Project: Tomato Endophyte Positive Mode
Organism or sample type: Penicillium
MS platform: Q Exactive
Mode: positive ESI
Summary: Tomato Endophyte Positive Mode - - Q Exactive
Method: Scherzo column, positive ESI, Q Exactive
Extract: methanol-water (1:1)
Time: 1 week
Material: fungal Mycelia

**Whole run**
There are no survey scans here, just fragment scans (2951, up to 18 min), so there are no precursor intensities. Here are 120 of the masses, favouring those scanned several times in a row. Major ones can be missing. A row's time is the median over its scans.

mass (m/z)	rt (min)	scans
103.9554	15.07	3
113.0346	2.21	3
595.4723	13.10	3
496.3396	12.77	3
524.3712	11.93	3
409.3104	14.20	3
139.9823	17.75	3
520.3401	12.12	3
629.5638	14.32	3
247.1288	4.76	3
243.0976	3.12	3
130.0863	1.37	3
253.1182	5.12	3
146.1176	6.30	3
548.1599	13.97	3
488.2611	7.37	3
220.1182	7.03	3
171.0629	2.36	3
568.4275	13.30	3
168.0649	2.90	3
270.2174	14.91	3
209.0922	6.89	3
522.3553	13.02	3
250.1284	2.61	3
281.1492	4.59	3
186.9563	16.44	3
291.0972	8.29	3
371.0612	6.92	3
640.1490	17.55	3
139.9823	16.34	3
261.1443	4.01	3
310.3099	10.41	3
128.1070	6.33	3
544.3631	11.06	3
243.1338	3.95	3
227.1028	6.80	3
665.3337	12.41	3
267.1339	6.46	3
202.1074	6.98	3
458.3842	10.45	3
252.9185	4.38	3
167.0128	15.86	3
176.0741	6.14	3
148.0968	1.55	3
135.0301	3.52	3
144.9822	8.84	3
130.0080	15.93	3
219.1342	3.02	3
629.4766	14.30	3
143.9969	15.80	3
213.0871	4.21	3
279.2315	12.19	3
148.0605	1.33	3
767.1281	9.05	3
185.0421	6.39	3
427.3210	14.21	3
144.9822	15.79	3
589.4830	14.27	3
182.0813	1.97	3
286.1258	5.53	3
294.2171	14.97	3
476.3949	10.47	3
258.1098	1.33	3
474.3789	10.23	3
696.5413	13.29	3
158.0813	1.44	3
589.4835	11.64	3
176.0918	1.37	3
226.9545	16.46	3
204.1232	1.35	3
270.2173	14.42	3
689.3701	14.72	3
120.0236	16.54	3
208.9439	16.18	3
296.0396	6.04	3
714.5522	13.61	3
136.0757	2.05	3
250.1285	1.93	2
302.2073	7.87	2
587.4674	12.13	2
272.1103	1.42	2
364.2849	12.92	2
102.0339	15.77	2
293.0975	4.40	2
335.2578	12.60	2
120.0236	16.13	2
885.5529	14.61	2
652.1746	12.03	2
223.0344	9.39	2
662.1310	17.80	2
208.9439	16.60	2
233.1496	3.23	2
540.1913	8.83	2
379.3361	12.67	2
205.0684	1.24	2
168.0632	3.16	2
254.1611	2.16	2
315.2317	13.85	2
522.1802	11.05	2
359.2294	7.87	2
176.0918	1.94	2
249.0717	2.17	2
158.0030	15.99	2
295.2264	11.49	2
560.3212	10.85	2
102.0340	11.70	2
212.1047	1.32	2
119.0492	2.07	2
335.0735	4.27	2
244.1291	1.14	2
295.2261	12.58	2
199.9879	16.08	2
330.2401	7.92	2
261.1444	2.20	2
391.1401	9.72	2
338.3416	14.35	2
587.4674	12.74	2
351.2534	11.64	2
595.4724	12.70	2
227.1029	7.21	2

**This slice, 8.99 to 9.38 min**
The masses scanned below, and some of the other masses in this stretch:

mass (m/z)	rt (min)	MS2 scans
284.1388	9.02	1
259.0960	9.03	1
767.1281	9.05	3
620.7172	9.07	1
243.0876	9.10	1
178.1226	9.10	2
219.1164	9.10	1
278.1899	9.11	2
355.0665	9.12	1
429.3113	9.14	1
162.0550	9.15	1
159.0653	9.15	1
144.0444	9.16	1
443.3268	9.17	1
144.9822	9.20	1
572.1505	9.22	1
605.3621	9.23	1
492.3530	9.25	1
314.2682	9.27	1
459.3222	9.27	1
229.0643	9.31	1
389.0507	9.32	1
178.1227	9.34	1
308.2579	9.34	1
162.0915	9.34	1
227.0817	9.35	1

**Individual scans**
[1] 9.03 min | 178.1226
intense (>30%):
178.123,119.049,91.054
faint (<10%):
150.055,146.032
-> Ion formula C11H16NO+; adduct and structure open.
Candidates for C11H16NO [M]+, with the chance of each:
- [(E)-2-(4-hydroxyphenyl)ethenyl]-trimethylazanium, C[N+](C)(C)C=Cc1ccc(O)cc1 (0.12)
- trimethyl(phenacyl)azanium, C[N+](C)(C)CC(=O)c1ccccc1 (0.10)
- trimethyl-(4-methylbenzoyl)azanium, Cc1ccc(C(=O)[N+](C)(C)C)cc1 (0.06)
- (2-formylphenyl)methyl-trimethylazanium, C[N+](C)(C)Cc1ccccc1C=O (0.05)
- something else (0.67)
Assigned peaks:
- 91.054 C7H7+ (loss of C4H9NO)
- 119.049 C8H7O+ (loss of C3H9N)
- 178.123 precursor

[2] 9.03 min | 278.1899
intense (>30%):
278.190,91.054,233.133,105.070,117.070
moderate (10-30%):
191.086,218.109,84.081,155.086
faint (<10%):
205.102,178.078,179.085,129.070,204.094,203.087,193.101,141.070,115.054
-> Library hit: Amitriptyline; C20H23N; [M+H]+; CN(C)CCC=C1c2ccccc2CCc2ccccc21. Class: Benzenoids / Dibenzocycloheptenes.
Assigned peaks:
- 84.081 C5H10N+
- 91.054 C7H7+ benzyl/tropylium
- 105.070 C8H9+
- 115.054 C9H7+
- 117.070 C9H9+
- 129.070 C10H9+
- 141.070 C11H9+
- 155.086 C12H11+
- 178.078 C14H10+•
- 179.085 C14H11+ (loss of C6H13N)
- 191.086 C15H11+ (loss of C5H13N)
- 193.101 C15H13+ (loss of C5H11N)
- 205.102 C16H13+ (*C=C1c2ccccc2CCc2ccccc21)
- 218.109 C17H14+•
- 233.133 C18H17+ (loss of C2H7N)
- 278.190 precursor

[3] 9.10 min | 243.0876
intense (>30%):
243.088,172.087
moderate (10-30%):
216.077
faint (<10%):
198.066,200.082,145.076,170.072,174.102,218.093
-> Neutral formula C12H10N4O2 ([M+H]+); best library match lumichrome, SMILES c12nc3cc(C)c(C)cc3nc1nc(O)nc2O. Compound class: Organoheterocyclic compounds > Pteridines and derivatives.
Assigned peaks:
- 145.076 C9H9N2+ (loss of C3H2N2O2)
- 170.072 C10H8N3+ (loss of C2H3NO2)
- 172.087 C10H10N3+ (loss of C2HNO2)
- 198.066 C11H8N3O+ (loss of CH3NO)
- 200.082 C11H10N3O+ (loss of HNCO)
- 216.077 C11H10N3O2+ (loss of HCN)
- 243.088 precursor

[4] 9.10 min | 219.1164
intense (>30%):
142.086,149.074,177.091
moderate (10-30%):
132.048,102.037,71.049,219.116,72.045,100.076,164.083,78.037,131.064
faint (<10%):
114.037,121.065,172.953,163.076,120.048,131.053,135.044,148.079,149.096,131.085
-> Ion C9H19N2O2S+, likely [M+H]+ of C9H18N2O2S; structure open. Class: Carboxylic acids and derivatives.
Candidates for C9H18N2O2S [M+H]+, with the chance of each:
- CC(C)C(=O)NCCC(=O)NCCS (in silico) (0.16)
- N-[3-oxo-3-(2-sulfanylethylamino)propyl]butanamide, CCCC(=O)NCCC(=O)NCCS (0.08)
- something else (0.76)
Assigned peaks:
- 71.049 C4H7O+
- 72.045 C3H6NO+
- 78.037 C2H8NS+
- 100.076 C5H10NO+
- 102.037 C4H8NS+
- 114.037 C5H8NS+
- 120.048 C4H10NOS+ (loss of C5H9NO)
- 121.065 C8H9O+
- 131.064 C5H11N2S+ (loss of C4H8O2)
- 132.048 C5H10NOS+ (loss of C4H9NO)
- 142.086 C7H12NO2+ (loss of C2H7NS)
- 149.074 C5H13N2OS+ (loss of C4H6O)
- 219.116 precursor

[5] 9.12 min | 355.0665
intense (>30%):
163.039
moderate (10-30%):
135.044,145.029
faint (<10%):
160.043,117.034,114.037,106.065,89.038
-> Ion C15H15O10+, likely [M+H]+ of C15H14O10; structure open.
Candidates, with the chance of each:
- O=C(C=Cc1ccc(O)c(O)c1)OC1C(O)C(=O)OC1C(O)C(=O)O as [M+H]+ (0.08)
- 2-O-caffeoylglucaric acid, O=C(C=Cc1ccc(O)c(O)c1)OC(C(=O)O)C(O)C(O)C(O)C(=O)O as [M+H-H2O]+ (0.06)
- 2-caffeoylisocitric acid, O=C(O)CC(C(=O)O)C(OC(=O)C=Cc1ccc(O)c(O)c1)C(=O)O as [M+H]+ (0.05)
- O=C(O)CC(CC(=O)O)(OC(=O)C=Cc1ccc(O)c(O)c1)C(=O)O as [M+H]+ (0.04)
- something else (0.77)
Assigned peaks:
- 117.034 C8H5O+
- 135.044 C8H7O2+
- 145.029 C9H5O2+
- 163.039 C9H7O3+

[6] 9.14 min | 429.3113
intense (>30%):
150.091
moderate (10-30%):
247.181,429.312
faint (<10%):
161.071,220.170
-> Ion formula probably C26H41N2O3+.
Assigned peaks:
- 150.091 C9H12NO+
- 161.071 C9H9N2O+
- 247.181 C15H23N2O+
- 429.312 precursor

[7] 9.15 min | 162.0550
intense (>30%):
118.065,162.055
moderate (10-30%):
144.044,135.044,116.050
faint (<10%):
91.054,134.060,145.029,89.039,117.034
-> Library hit: Indole-3-carboxylic acid; C9H7NO2; [M+H]+; O=C(O)c1c[nH]c2ccccc12. Isomers are not excluded.
Assigned peaks:
- 89.039 C7H5+ (loss of C2H3NO2)
- 91.054 C7H7+ (loss of C2HNO2)
- 116.050 C8H6N+ (loss of CH2O2)
- 118.065 C8H8N+ (loss of CO2)
- 134.060 C8H8NO+ (loss of CO)
- 144.044 C9H6NO+ (loss of H2O)
- 162.055 precursor

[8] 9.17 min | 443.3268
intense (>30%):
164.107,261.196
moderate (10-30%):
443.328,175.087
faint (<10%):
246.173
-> Ion formula C27H43N2O3+; adduct and structure open.
Assigned peaks:
- 164.107 C10H14NO+
- 175.087 C10H11N2O+
- 261.196 C16H25N2O+
- 443.328 precursor

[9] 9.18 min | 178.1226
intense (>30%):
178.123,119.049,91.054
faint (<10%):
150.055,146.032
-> Ion formula C11H16NO+; adduct and structure open.
Candidates for C11H16NO [M]+, with the chance of each:
- [(E)-2-(4-hydroxyphenyl)ethenyl]-trimethylazanium, C[N+](C)(C)C=Cc1ccc(O)cc1 (0.12)
- trimethyl(phenacyl)azanium, C[N+](C)(C)CC(=O)c1ccccc1 (0.10)
- trimethyl-(4-methylbenzoyl)azanium, Cc1ccc(C(=O)[N+](C)(C)C)cc1 (0.06)
- (2-formylphenyl)methyl-trimethylazanium, C[N+](C)(C)Cc1ccccc1C=O (0.05)
- something else (0.67)
Assigned peaks:
- 91.054 C7H7+ (loss of C4H9NO)
- 119.049 C8H7O+ (loss of C3H9N)
- 178.123 precursor

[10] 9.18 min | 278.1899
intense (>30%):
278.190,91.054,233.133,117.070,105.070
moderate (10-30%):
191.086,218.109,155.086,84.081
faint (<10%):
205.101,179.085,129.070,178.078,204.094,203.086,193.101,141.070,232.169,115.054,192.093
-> [M+H]+, C20H23N, CN(C)CCC=C1c2ccccc2CCc2ccccc21, Amitriptyline [level 2] No standard was run, so an isomer is possible.
Assigned peaks:
- 84.081 C5H10N+
- 91.054 C7H7+ benzyl/tropylium
- 105.070 C8H9+
- 115.054 C9H7+
- 117.070 C9H9+
- 129.070 C10H9+
- 141.070 C11H9+
- 155.086 C12H11+
- 179.085 C14H11+ (loss of C6H13N)
- 191.086 C15H11+ (loss of C5H13N)
- 193.101 C15H13+ (loss of C5H11N)
- 205.101 C16H13+ (*C=C1c2ccccc2CCc2ccccc21)
- 218.109 C17H14+•
- 233.133 C18H17+ (loss of C2H7N)
- 278.190 precursor

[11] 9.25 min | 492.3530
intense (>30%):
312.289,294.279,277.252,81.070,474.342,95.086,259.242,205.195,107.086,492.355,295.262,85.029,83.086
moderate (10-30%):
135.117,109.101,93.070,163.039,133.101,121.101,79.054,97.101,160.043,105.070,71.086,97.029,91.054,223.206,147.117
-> Ion formula probably C25H50NO8+.
Assigned peaks:
- 71.086 C5H11+
- 79.054 C6H7+
- 81.070 C6H9+
- 83.086 C6H11+
- 85.029 C4H5O2+
- 91.054 C7H7+
- 93.070 C7H9+
- 95.086 C7H11+
- 97.029 C5H5O2+
- 97.101 C7H13+
- 105.070 C8H9+
- 107.086 C8H11+
- 109.101 C8H13+
- 121.101 C9H13+
- 133.101 C10H13+
- 135.117 C10H15+
- 147.117 C11H15+
- 163.039 C9H7O3+
- 205.195 C15H25+
- 223.206 C15H27O+
- 259.242 C19H31+
- 294.279 C19H36NO+
- 295.262 C19H35O2+
- 312.289 C19H38NO2+
- 474.342 C25H48NO7+ (loss of H2O)
- 492.355 precursor

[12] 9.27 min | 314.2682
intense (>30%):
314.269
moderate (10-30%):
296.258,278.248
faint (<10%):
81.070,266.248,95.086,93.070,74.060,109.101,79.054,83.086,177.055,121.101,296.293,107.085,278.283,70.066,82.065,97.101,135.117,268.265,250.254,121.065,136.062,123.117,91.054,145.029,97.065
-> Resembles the [M+H]+ spectrum of SPB 17:1;O2 (m/z 286.2741); the precursor differs by +CO. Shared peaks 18, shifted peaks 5. Ion C18H36NO3+, neutral C18H35NO3. The link is tentative.
Assigned peaks:
- 70.066 C4H8N+
- 74.060 C3H8NO+
- 79.054 C6H7+
- 81.070 C6H9+
- 82.065 C5H8N+
- 83.086 C6H11+
- 91.054 C7H7+
- 93.070 C7H9+
- 95.086 C7H11+
- 97.065 C6H9O+
- 97.101 C7H13+
- 107.085 C8H11+
- 109.101 C8H13+
- 121.065 C8H9O+
- 121.101 C9H13+
- 123.117 C9H15+
- 135.117 C10H15+
- 250.254 C17H32N+ (loss of CH2O2 + H2O)
- 266.248 C17H32NO+ (loss of CH4O2)
- 268.265 C17H34NO+ (loss of CH2O2)
- 278.248 C18H32NO+ (loss of 2 H2O)
- 296.258 C18H34NO2+ (loss of H2O)
- 314.269 precursor

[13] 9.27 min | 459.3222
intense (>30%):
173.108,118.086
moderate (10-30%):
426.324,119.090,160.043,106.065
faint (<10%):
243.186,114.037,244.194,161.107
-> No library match. Formula candidates: C27H43N2O4+ 0.76. The first would be C27H42N2O4 as [M+H]+. Assuming C27H43N2O4+: fragments: 243.186 C16H23N2+, 173.108 C11H13N2+, 118.086 C5H12NO2+, 106.065 C7H8N+.

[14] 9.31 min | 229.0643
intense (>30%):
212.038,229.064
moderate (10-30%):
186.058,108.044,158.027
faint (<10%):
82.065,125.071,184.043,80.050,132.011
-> Ion formula C9H13N2O3S+; adduct and structure open. Class: Carboxylic acids and derivatives.
Assigned peaks:
- 82.065 C5H8N+
- 108.044 C6H6NO+
- 125.071 C6H9N2O+
- 158.027 C6H8NO2S+ (loss of C3H5NO)
- 186.058 C8H12NO2S+ (loss of HNCO)
- 212.038 C9H10NO3S+ (loss of NH3)
- 229.064 precursor

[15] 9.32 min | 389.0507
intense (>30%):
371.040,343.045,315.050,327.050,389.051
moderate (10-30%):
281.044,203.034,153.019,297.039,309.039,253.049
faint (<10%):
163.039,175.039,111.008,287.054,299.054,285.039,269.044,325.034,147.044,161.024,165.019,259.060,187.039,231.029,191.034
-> Ion formula C18H13O10+; adduct and structure open.
Assigned peaks:
- 111.008 C5H3O3+
- 153.019 C7H5O4+
- 163.039 C9H7O3+
- 175.039 C10H7O3+
- 203.034 C11H7O4+
- 253.049 C15H9O4+
- 269.044 C15H9O5+
- 281.044 C16H9O5+
- 285.039 C15H9O6+
- 297.039 C16H9O6+ (loss of C2H4O4)
- 309.039 C17H9O6+ (loss of CH4O4)
- 315.050 C16H11O7+ (loss of C2H2O3)
- 327.050 C17H11O7+ (loss of CH2O3)
- 343.045 C17H11O8+ (loss of CH2O2)
- 371.040 C18H11O9+ (loss of H2O)
- 389.051 precursor

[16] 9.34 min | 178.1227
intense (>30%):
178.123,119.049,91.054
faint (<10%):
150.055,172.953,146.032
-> Ion formula C11H16NO+; adduct and structure open.
Candidates for C11H16NO [M]+, with the chance of each:
- [(E)-2-(4-hydroxyphenyl)ethenyl]-trimethylazanium, C[N+](C)(C)C=Cc1ccc(O)cc1 (0.12)
- trimethyl(phenacyl)azanium, C[N+](C)(C)CC(=O)c1ccccc1 (0.10)
- trimethyl-(4-methylbenzoyl)azanium, Cc1ccc(C(=O)[N+](C)(C)C)cc1 (0.06)
- (2-formylphenyl)methyl-trimethylazanium, C[N+](C)(C)Cc1ccccc1C=O (0.05)
- something else (0.67)
Assigned peaks:
- 91.054 C7H7+ (loss of C4H9NO)
- 119.049 C8H7O+ (loss of C3H9N)
- 178.123 precursor

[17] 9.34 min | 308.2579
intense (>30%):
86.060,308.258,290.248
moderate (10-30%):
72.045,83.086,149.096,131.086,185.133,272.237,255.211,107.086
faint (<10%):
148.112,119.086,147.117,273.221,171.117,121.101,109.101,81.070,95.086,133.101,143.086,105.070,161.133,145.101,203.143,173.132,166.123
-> Ion formula C19H34NO2+; adduct and structure open.
Assigned peaks:
- 72.045 C3H6NO+
- 81.070 C6H9+
- 83.086 C6H11+
- 86.060 C4H8NO+
- 95.086 C7H11+
- 105.070 C8H9+
- 107.086 C8H11+
- 109.101 C8H13+
- 119.086 C9H11+
- 121.101 C9H13+
- 131.086 C10H11+
- 133.101 C10H13+
- 143.086 C11H11+
- 145.101 C11H13+
- 147.117 C11H15+
- 148.112 C10H14N+
- 149.096 C10H13O+
- 161.133 C12H17+
- 166.123 C10H16NO+
- 255.211 C19H27+ (loss of 2 H2O + NH3)
- 272.237 C19H30N+ (loss of 2 H2O)
- 273.221 C19H29O+ (loss of H2O + NH3)
- 290.248 C19H32NO+ (loss of H2O)
- 308.258 precursor

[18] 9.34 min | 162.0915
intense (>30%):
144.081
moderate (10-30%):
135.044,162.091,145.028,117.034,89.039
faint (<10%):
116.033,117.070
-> Ion C10H12NO+, likely [M+H]+ of C10H11NO; structure open. Class: Indoles and derivatives.
Candidates for C10H11NO [M+H]+, with the chance of each:
- Indole-3-ethanol, OCCc1c[nH]c2ccccc12 (0.30)
- 2-(2H-isoindol-5-yl)ethanol, OCCc1ccc2c[nH]cc2c1 (0.03)
- something else (0.67)
Assigned peaks:
- 89.039 C7H5+ (loss of C3H7NO)
- 117.034 C8H5O+ (loss of C2H7N)
- 117.070 C9H9+ (loss of CH3NO)
- 144.081 C10H10N+ (loss of H2O)
- 162.091 precursor

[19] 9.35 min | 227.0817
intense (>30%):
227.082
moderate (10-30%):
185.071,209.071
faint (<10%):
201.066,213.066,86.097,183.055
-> Ion C13H11N2O2+, likely [M+H]+ of C13H10N2O2; structure open.
Candidates for C13H10N2O2 [M+H]+, with the chance of each:
- 1-(7-hydroxy-9H-pyrido[3,4-b]indol-1-yl)ethanone, CC(=O)c1nccc2c1[nH]c1cc(O)ccc12 (0.13)
- 1-Acetyl-8-hydroxy-beta-carboline, CC(=O)c1nccc2c1[nH]c1c(O)cccc12 (0.13)
- Sphecoline G, CC(=O)c1nc(O)cc2c1[nH]c1ccccc12 (0.05)
- something else (0.69)
Assigned peaks:
- 183.055 C11H7N2O+ (loss of C2H4O)
- 185.071 C11H9N2O+ (loss of C2H2O)
- 201.066 C11H9N2O2+ (loss of C2H2)
- 209.071 C13H9N2O+ (loss of H2O)
- 213.066 C12H9N2O2+ (loss of CH2)
- 227.082 precursor

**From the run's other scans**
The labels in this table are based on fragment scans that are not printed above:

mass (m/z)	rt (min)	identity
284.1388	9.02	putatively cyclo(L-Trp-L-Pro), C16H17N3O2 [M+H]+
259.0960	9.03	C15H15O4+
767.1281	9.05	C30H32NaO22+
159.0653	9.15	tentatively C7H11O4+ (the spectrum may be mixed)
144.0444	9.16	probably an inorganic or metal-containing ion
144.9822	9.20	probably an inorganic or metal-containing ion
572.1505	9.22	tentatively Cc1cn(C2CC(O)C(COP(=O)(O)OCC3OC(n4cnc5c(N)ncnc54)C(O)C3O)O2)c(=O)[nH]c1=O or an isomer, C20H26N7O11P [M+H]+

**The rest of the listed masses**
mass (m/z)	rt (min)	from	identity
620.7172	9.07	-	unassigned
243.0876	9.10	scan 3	putatively lumichrome, C12H10N4O2 [M+H]+
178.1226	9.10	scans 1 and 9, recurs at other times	C11H16NO+ (perhaps background, or a peak's tail)
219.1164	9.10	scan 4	probably C9H18N2O2S [M+H]+
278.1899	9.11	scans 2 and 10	putatively Amitriptyline, C20H23N [M+H]+
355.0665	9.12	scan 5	probably C15H14O10 [M+H]+
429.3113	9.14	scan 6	tentatively C26H41N2O3+
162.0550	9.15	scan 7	putatively Indole-3-carboxylic acid, C9H7NO2 [M+H]+
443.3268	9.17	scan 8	C27H43N2O3+
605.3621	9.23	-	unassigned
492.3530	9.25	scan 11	tentatively C25H50NO8+
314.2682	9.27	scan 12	probably C18H35NO3 [M+H]+
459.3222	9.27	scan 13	unassigned
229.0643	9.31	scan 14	C9H13N2O3S+
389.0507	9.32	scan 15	C18H13O10+
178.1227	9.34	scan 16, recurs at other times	C11H16NO+ (perhaps background, or a peak's tail)
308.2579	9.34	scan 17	C19H34NO2+
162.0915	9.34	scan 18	probably C10H11NO [M+H]+
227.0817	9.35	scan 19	probably C13H10N2O2 [M+H]+